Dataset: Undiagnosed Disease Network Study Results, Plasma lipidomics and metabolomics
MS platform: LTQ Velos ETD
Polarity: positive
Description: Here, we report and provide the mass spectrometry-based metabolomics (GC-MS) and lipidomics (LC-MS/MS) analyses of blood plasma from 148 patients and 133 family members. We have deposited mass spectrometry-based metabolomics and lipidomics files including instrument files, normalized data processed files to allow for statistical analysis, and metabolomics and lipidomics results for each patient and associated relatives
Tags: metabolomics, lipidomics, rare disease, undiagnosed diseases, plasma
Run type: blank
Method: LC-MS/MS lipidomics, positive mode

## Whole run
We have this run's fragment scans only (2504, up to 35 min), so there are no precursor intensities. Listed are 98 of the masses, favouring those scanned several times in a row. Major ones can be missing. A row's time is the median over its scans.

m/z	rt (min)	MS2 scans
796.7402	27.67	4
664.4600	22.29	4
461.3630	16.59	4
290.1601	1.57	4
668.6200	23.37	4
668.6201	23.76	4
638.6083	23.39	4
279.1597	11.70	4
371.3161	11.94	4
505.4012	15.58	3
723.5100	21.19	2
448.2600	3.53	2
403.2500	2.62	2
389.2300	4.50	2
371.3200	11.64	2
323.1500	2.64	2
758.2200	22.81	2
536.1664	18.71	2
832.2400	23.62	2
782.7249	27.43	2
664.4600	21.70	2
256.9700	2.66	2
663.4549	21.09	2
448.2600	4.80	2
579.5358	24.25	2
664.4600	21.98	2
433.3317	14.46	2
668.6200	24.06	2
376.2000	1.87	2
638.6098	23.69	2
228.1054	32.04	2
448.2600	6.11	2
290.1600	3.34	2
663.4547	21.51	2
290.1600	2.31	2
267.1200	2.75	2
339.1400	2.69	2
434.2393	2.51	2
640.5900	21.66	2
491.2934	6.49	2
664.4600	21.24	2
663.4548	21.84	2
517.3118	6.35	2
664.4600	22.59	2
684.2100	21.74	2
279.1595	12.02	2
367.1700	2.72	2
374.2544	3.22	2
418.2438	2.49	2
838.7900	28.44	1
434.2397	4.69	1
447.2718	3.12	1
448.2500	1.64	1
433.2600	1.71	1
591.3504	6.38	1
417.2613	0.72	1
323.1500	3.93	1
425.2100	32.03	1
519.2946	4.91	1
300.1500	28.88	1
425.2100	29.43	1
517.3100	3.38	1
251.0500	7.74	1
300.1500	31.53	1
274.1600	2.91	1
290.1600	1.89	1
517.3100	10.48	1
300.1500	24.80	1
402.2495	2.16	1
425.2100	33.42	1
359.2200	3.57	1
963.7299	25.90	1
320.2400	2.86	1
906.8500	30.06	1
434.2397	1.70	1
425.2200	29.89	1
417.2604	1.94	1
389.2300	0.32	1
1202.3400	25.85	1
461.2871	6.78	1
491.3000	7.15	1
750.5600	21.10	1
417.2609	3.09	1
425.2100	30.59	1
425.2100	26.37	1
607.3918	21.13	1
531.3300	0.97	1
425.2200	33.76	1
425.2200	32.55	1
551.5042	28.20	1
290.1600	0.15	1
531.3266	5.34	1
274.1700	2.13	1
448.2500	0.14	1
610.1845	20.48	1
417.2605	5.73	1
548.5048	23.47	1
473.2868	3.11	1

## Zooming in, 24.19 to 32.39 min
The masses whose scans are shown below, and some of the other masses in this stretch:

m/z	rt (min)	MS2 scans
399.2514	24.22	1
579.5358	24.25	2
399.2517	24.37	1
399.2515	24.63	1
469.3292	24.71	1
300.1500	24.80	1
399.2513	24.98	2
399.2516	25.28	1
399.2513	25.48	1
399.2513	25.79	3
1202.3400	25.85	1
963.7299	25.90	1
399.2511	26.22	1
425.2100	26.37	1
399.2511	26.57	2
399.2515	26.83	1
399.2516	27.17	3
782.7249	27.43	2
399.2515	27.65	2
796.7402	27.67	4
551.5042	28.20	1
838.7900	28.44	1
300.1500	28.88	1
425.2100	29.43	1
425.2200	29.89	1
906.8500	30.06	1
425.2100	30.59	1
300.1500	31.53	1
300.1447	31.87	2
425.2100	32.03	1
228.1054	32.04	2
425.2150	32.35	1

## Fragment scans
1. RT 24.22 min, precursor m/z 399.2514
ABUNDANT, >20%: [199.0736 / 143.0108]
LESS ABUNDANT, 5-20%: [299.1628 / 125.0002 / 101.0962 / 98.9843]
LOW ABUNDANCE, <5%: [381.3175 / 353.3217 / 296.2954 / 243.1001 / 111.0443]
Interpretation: Level 3: C18H39O7P | [M+H]+ | Tri(butoxyethyl)phosphate or isomer | CCCCOCCOP(=O)(OCCOCCCC)OCCOCCCC.
Peaks:
125.0002: C2H6O4P+
143.0108: C2H8O5P+
199.0736: C6H16O5P+
243.1001: C8H20O6P+
299.1628: C12H28O6P+

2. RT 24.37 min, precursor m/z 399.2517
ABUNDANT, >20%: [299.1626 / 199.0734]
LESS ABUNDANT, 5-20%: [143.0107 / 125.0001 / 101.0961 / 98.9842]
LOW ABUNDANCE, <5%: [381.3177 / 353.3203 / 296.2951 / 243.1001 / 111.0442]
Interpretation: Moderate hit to Tri(butoxyethyl)phosphate, CCCCOCCOP(=O)(OCCOCCCC)OCCOCCCC; C18H39O7P as [M+H]+. The formula is firmer than the structure.
Peaks:
98.9842: H4O4P+
101.0961: C6H13O+
125.0001: C2H6O4P+
143.0107: C2H8O5P+
199.0734: C6H16O5P+
243.1001: C8H20O6P+
299.1626: C12H28O6P+

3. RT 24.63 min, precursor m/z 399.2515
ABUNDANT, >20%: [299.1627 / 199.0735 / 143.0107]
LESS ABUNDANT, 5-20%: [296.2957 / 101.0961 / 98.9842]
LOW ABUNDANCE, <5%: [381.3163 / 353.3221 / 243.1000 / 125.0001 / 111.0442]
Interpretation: Formula C18H39O7P, ion [M+H]+. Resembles Tri(butoxyethyl)phosphate (CCCCOCCOP(=O)(OCCOCCCC)OCCOCCCC) but not peak for peak; possibly an isomer.
Peaks:
98.9842: H4O4P+
101.0961: C6H13O+
125.0001: C2H6O4P+
143.0107: C2H8O5P+
199.0735: C6H16O5P+
243.1000: C8H20O6P+
299.1627: C12H28O6P+

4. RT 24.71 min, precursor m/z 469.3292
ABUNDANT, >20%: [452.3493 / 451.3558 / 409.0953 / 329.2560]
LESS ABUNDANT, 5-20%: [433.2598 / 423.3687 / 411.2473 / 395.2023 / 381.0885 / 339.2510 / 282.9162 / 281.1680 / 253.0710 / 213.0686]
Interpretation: Ion formula probably C28H46NaO4+. This ion alone may not settle the call.

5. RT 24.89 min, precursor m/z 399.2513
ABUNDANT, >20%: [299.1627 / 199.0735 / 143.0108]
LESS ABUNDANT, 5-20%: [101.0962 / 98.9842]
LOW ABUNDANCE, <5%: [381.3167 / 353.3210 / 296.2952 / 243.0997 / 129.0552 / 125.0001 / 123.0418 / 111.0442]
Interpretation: C18H39O7P, [M+H]+: Tri(butoxyethyl)phosphate or an isomer (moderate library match). CCCCOCCOP(=O)(OCCOCCCC)OCCOCCCC.
Peaks:
98.9842: H4O4P+
101.0962: C6H13O+
125.0001: C2H6O4P+
143.0108: C2H8O5P+
199.0735: C6H16O5P+
243.0997: C8H20O6P+
299.1627: C12H28O6P+

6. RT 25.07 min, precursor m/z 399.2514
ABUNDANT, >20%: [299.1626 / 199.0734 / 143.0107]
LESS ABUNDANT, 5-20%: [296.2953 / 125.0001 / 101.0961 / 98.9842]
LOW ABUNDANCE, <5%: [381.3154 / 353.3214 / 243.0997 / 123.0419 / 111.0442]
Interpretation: C18H39O7P, [M+H]+: Tri(butoxyethyl)phosphate or an isomer (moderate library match). CCCCOCCOP(=O)(OCCOCCCC)OCCOCCCC.
Peaks:
98.9842: H4O4P+
101.0961: C6H13O+
125.0001: C2H6O4P+
143.0107: C2H8O5P+
199.0734: C6H16O5P+
243.0997: C8H20O6P+
299.1626: C12H28O6P+

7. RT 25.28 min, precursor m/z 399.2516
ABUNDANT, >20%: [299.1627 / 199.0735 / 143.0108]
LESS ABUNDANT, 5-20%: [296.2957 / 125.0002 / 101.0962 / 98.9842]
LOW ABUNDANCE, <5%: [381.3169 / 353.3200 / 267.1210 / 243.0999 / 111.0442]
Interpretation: [M+H]+ of C18H39O7P. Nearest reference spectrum Tri(butoxyethyl)phosphate, CCCCOCCOP(=O)(OCCOCCCC)OCCOCCCC; the fit is partial, so an isomer is as likely. Class: Organic acids and derivatives / Organic phosphoric acids and derivatives.
Peaks:
98.9842: H4O4P+
101.0962: C6H13O+
125.0002: C2H6O4P+
143.0108: C2H8O5P+
199.0735: C6H16O5P+
243.0999: C8H20O6P+
299.1627: C12H28O6P+

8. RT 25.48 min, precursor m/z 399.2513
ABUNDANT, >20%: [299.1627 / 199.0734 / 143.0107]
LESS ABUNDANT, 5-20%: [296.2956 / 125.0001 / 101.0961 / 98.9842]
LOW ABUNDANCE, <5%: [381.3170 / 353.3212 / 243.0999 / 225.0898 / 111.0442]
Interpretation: Formula C18H39O7P, ion [M+H]+. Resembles Tri(butoxyethyl)phosphate (CCCCOCCOP(=O)(OCCOCCCC)OCCOCCCC) but not peak for peak; possibly an isomer. (Organic acids and derivatives > Organic phosphoric acids and derivatives).
Peaks:
98.9842: H4O4P+
101.0961: C6H13O+
125.0001: C2H6O4P+
143.0107: C2H8O5P+
199.0734: C6H16O5P+
225.0898: C8H18O5P+
243.0999: C8H20O6P+
299.1627: C12H28O6P+

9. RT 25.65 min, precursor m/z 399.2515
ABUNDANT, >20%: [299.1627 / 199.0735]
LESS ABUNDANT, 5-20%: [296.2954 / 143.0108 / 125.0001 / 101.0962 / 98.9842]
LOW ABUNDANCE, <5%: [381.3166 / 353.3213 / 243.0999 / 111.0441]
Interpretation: Tentative: Tri(butoxyethyl)phosphate (C18H39O7P, [M+H]+), C(COP(=O)(OCCOCCCC)OCCOCCCC)OCCCC, or a close isomer.
Peaks:
98.9842: H4O4P+
101.0962: C6H13O+
125.0001: C2H6O4P+
143.0108: C2H8O5P+
199.0735: C6H16O5P+
243.0999: C8H20O6P+
299.1627: C12H28O6P+

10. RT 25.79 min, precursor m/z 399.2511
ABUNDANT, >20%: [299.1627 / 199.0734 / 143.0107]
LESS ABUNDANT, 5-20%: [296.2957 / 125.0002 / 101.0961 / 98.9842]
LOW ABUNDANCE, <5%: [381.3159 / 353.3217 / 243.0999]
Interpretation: [M+H]+ of C18H39O7P. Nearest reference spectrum Tri(butoxyethyl)phosphate, CCCCOCCOP(=O)(OCCOCCCC)OCCOCCCC; the fit is partial, so an isomer is as likely. Class: Organic phosphoric acids and derivatives.
Peaks:
98.9842: H4O4P+
101.0961: C6H13O+
125.0002: C2H6O4P+
143.0107: C2H8O5P+
199.0734: C6H16O5P+
243.0999: C8H20O6P+
299.1627: C12H28O6P+

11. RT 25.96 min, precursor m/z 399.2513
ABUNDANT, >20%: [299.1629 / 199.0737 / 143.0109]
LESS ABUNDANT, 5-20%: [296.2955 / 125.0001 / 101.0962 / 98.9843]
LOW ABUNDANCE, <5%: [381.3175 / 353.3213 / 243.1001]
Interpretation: Level 3: C18H39O7P | [M+H]+ | Tri(butoxyethyl)phosphate or isomer | CCCCOCCOP(=O)(OCCOCCCC)OCCOCCCC.
Peaks:
98.9843: H4O4P+
101.0962: C6H13O+
125.0001: C2H6O4P+
143.0109: C2H8O5P+
199.0737: C6H16O5P+
243.1001: C8H20O6P+
299.1629: C12H28O6P+

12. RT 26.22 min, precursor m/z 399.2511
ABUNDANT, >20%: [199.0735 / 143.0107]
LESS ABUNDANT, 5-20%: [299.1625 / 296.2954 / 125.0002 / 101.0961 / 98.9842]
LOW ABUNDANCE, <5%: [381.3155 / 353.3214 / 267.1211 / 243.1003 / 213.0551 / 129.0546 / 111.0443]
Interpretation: Tri(butoxyethyl)phosphate, CCCCOCCOP(=O)(OCCOCCCC)OCCOCCCC; C18H39O7P, [M+H]+. No standard was run. Likely class: Organic phosphoric acids and derivatives.
Structure candidates for C18H39O7P [M+H]+, most likely first:
91% Tri(butoxyethyl)phosphate, CCCCOCCOP(=O)(OCCOCCCC)OCCOCCCC
9% none of these
Peaks:
98.9842: H4O4P+
101.0961: C6H13O+ from *CCOCCCC
125.0002: C2H6O4P+
143.0107: C2H8O5P+
199.0735: C6H16O5P+
299.1625: C12H28O6P+ from *OP(=O)(OCCOCCCC)OCCOCCCC

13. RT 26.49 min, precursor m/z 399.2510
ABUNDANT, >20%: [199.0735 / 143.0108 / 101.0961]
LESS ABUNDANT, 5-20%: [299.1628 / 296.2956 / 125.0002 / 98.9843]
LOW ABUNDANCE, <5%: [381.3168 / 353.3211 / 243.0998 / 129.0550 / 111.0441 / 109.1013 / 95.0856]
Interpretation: C18H39O7P, [M+H]+: Tri(butoxyethyl)phosphate or an isomer (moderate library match). CCCCOCCOP(=O)(OCCOCCCC)OCCOCCCC. Compound class: Organic acids and derivatives / Organic phosphoric acids and derivatives.
Peaks:
125.0002: C2H6O4P+
143.0108: C2H8O5P+
199.0735: C6H16O5P+
243.0998: C8H20O6P+
299.1628: C12H28O6P+

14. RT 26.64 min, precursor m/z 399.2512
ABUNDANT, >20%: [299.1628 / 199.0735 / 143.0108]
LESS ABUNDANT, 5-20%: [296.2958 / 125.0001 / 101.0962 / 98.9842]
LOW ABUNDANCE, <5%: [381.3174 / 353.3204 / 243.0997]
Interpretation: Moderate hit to Tri(butoxyethyl)phosphate, CCCCOCCOP(=O)(OCCOCCCC)OCCOCCCC; C18H39O7P as [M+H]+. The formula is firmer than the structure. Compound class: Organic acids and derivatives / Organic phosphoric acids and derivatives.
Peaks:
98.9842: H4O4P+
101.0962: C6H13O+
125.0001: C2H6O4P+
143.0108: C2H8O5P+
199.0735: C6H16O5P+
243.0997: C8H20O6P+
299.1628: C12H28O6P+

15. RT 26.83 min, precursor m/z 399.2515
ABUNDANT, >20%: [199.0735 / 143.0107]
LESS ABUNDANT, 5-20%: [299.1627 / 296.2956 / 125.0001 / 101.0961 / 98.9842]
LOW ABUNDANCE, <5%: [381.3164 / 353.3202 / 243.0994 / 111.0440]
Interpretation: Formula C18H39O7P, ion [M+H]+. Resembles Tri(butoxyethyl)phosphate (CCCCOCCOP(=O)(OCCOCCCC)OCCOCCCC) but not peak for peak; possibly an isomer.
Peaks:
125.0001: C2H6O4P+
143.0107: C2H8O5P+
199.0735: C6H16O5P+
243.0994: C8H20O6P+
299.1627: C12H28O6P+

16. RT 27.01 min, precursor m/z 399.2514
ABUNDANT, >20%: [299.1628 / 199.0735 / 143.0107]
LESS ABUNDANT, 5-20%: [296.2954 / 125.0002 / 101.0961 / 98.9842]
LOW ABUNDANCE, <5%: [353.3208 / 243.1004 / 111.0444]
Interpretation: [M+H]+ of C18H39O7P. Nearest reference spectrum Tri(butoxyethyl)phosphate, O(CCOCCCC)P(=O)(OCCOCCCC)OCCOCCCC; the fit is partial, so an isomer is as likely.
Peaks:
98.9842: H4O4P+
101.0961: C6H13O+
125.0002: C2H6O4P+
143.0107: C2H8O5P+
199.0735: C6H16O5P+
243.1004: C8H20O6P+
299.1628: C12H28O6P+

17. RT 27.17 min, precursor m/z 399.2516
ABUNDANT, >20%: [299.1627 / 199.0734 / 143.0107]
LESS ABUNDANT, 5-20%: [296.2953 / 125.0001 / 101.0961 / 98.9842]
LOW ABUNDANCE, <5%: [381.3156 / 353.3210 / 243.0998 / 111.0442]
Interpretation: Formula C18H39O7P, ion [M+H]+. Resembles Tri(butoxyethyl)phosphate (CCCCOCCOP(=O)(OCCOCCCC)OCCOCCCC) but not peak for peak; possibly an isomer.
Peaks:
98.9842: H4O4P+
101.0961: C6H13O+
125.0001: C2H6O4P+
143.0107: C2H8O5P+
199.0734: C6H16O5P+
243.0998: C8H20O6P+
299.1627: C12H28O6P+

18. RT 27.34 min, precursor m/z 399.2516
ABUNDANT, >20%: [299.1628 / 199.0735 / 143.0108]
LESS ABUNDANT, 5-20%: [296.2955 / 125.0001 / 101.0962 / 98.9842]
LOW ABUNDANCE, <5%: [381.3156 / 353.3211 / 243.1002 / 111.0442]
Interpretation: Level 3: C18H39O7P | [M+H]+ | Tri(butoxyethyl)phosphate or isomer | CCCCOCCOP(=O)(OCCOCCCC)OCCOCCCC. (Organic acids and derivatives / Organic phosphoric acids and derivatives).
Peaks:
98.9842: H4O4P+
101.0962: C6H13O+
125.0001: C2H6O4P+
143.0108: C2H8O5P+
199.0735: C6H16O5P+
243.1002: C8H20O6P+
299.1628: C12H28O6P+

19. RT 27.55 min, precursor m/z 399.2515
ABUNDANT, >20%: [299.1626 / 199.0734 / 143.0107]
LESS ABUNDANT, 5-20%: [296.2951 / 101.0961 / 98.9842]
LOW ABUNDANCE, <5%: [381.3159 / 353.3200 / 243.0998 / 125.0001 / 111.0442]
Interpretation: Formula C18H39O7P, ion [M+H]+. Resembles Tri(butoxyethyl)phosphate (CCCCOCCOP(=O)(OCCOCCCC)OCCOCCCC) but not peak for peak; possibly an isomer. Belongs to Organic acids and derivatives > Organic phosphoric acids and derivatives.
Peaks:
98.9842: H4O4P+
101.0961: C6H13O+
125.0001: C2H6O4P+
143.0107: C2H8O5P+
199.0734: C6H16O5P+
243.0998: C8H20O6P+
299.1626: C12H28O6P+

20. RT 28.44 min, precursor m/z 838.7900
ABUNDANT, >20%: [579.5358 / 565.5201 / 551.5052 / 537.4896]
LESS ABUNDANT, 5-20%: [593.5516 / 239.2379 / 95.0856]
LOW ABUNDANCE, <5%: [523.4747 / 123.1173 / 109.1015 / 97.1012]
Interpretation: triacylglycerol; TG 49:0; C52H100O6; [M+NH4]+.
Peaks:
95.0856: C7H11+
239.2379: C16H31O+
537.4896: C34H65O4+
551.5052: C35H67O4+
565.5201: C36H69O4+
579.5358: C37H71O4+
593.5516: C38H73O4+

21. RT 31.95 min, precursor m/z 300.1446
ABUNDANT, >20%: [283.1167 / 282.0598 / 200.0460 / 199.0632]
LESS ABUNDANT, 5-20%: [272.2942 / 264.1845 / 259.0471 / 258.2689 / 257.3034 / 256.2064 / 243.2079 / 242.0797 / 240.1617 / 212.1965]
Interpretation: Ion formula probably C14H22NO6+.

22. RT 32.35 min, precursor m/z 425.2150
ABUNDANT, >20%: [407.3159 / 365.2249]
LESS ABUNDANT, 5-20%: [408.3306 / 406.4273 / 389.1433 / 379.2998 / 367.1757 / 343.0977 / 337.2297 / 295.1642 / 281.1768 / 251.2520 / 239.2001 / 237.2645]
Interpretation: Ion formula probably C20H34NaO8+.

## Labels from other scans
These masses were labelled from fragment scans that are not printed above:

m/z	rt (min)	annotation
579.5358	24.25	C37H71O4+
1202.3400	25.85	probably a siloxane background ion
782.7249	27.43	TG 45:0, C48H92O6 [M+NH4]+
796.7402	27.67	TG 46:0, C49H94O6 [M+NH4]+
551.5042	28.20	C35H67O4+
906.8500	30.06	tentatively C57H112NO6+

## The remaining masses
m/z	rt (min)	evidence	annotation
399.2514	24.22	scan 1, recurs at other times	tentatively Tri(butoxyethyl)phosphate or an isomer, C18H39O7P [M+H]+, usually a lab contaminant (perhaps background, or a peak's tail)
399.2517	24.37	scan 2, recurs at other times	tentatively Tri(butoxyethyl)phosphate or an isomer, C18H39O7P [M+H]+, usually a lab contaminant (perhaps background, or a peak's tail)
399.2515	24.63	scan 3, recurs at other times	tentatively Tri(butoxyethyl)phosphate or an isomer, C18H39O7P [M+H]+, usually a lab contaminant (perhaps background, or a peak's tail)
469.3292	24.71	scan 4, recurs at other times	tentatively C28H46NaO4+ (perhaps background, or a peak's tail)
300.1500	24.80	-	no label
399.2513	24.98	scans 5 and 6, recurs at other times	tentatively Tri(butoxyethyl)phosphate or an isomer, C18H39O7P [M+H]+, usually a lab contaminant (perhaps background, or a peak's tail)
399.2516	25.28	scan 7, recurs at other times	tentatively Tri(butoxyethyl)phosphate or an isomer, C18H39O7P [M+H]+, usually a lab contaminant (perhaps background, or a peak's tail)
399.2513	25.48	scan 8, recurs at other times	tentatively Tri(butoxyethyl)phosphate or an isomer, C18H39O7P [M+H]+, usually a lab contaminant (perhaps background, or a peak's tail)
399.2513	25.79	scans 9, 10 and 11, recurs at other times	tentatively Tri(butoxyethyl)phosphate or an isomer, C18H39O7P [M+H]+, usually a lab contaminant (perhaps background, or a peak's tail)
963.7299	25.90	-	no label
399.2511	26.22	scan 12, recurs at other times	Tri(butoxyethyl)phosphate, C18H39O7P [M+H]+, usually a lab contaminant (perhaps background, or a peak's tail)
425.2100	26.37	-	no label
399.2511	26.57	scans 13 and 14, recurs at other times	tentatively Tri(butoxyethyl)phosphate or an isomer, C18H39O7P [M+H]+, usually a lab contaminant (perhaps background, or a peak's tail)
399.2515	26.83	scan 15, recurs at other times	tentatively Tri(butoxyethyl)phosphate or an isomer, C18H39O7P [M+H]+, usually a lab contaminant (perhaps background, or a peak's tail)
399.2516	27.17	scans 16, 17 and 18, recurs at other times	tentatively Tri(butoxyethyl)phosphate or an isomer, C18H39O7P [M+H]+, usually a lab contaminant (perhaps background, or a peak's tail)
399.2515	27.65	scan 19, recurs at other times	tentatively Tri(butoxyethyl)phosphate or an isomer, C18H39O7P [M+H]+, usually a lab contaminant (perhaps background, or a peak's tail)
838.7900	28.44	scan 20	TG 49:0, C52H100O6 [M+NH4]+
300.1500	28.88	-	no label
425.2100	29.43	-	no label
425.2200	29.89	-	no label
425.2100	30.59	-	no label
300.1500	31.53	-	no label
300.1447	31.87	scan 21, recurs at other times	tentatively C14H22NO6+ (perhaps background, or a peak's tail)
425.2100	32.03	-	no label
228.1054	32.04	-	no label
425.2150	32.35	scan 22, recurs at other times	tentatively C20H34NaO8+ (perhaps background, or a peak's tail)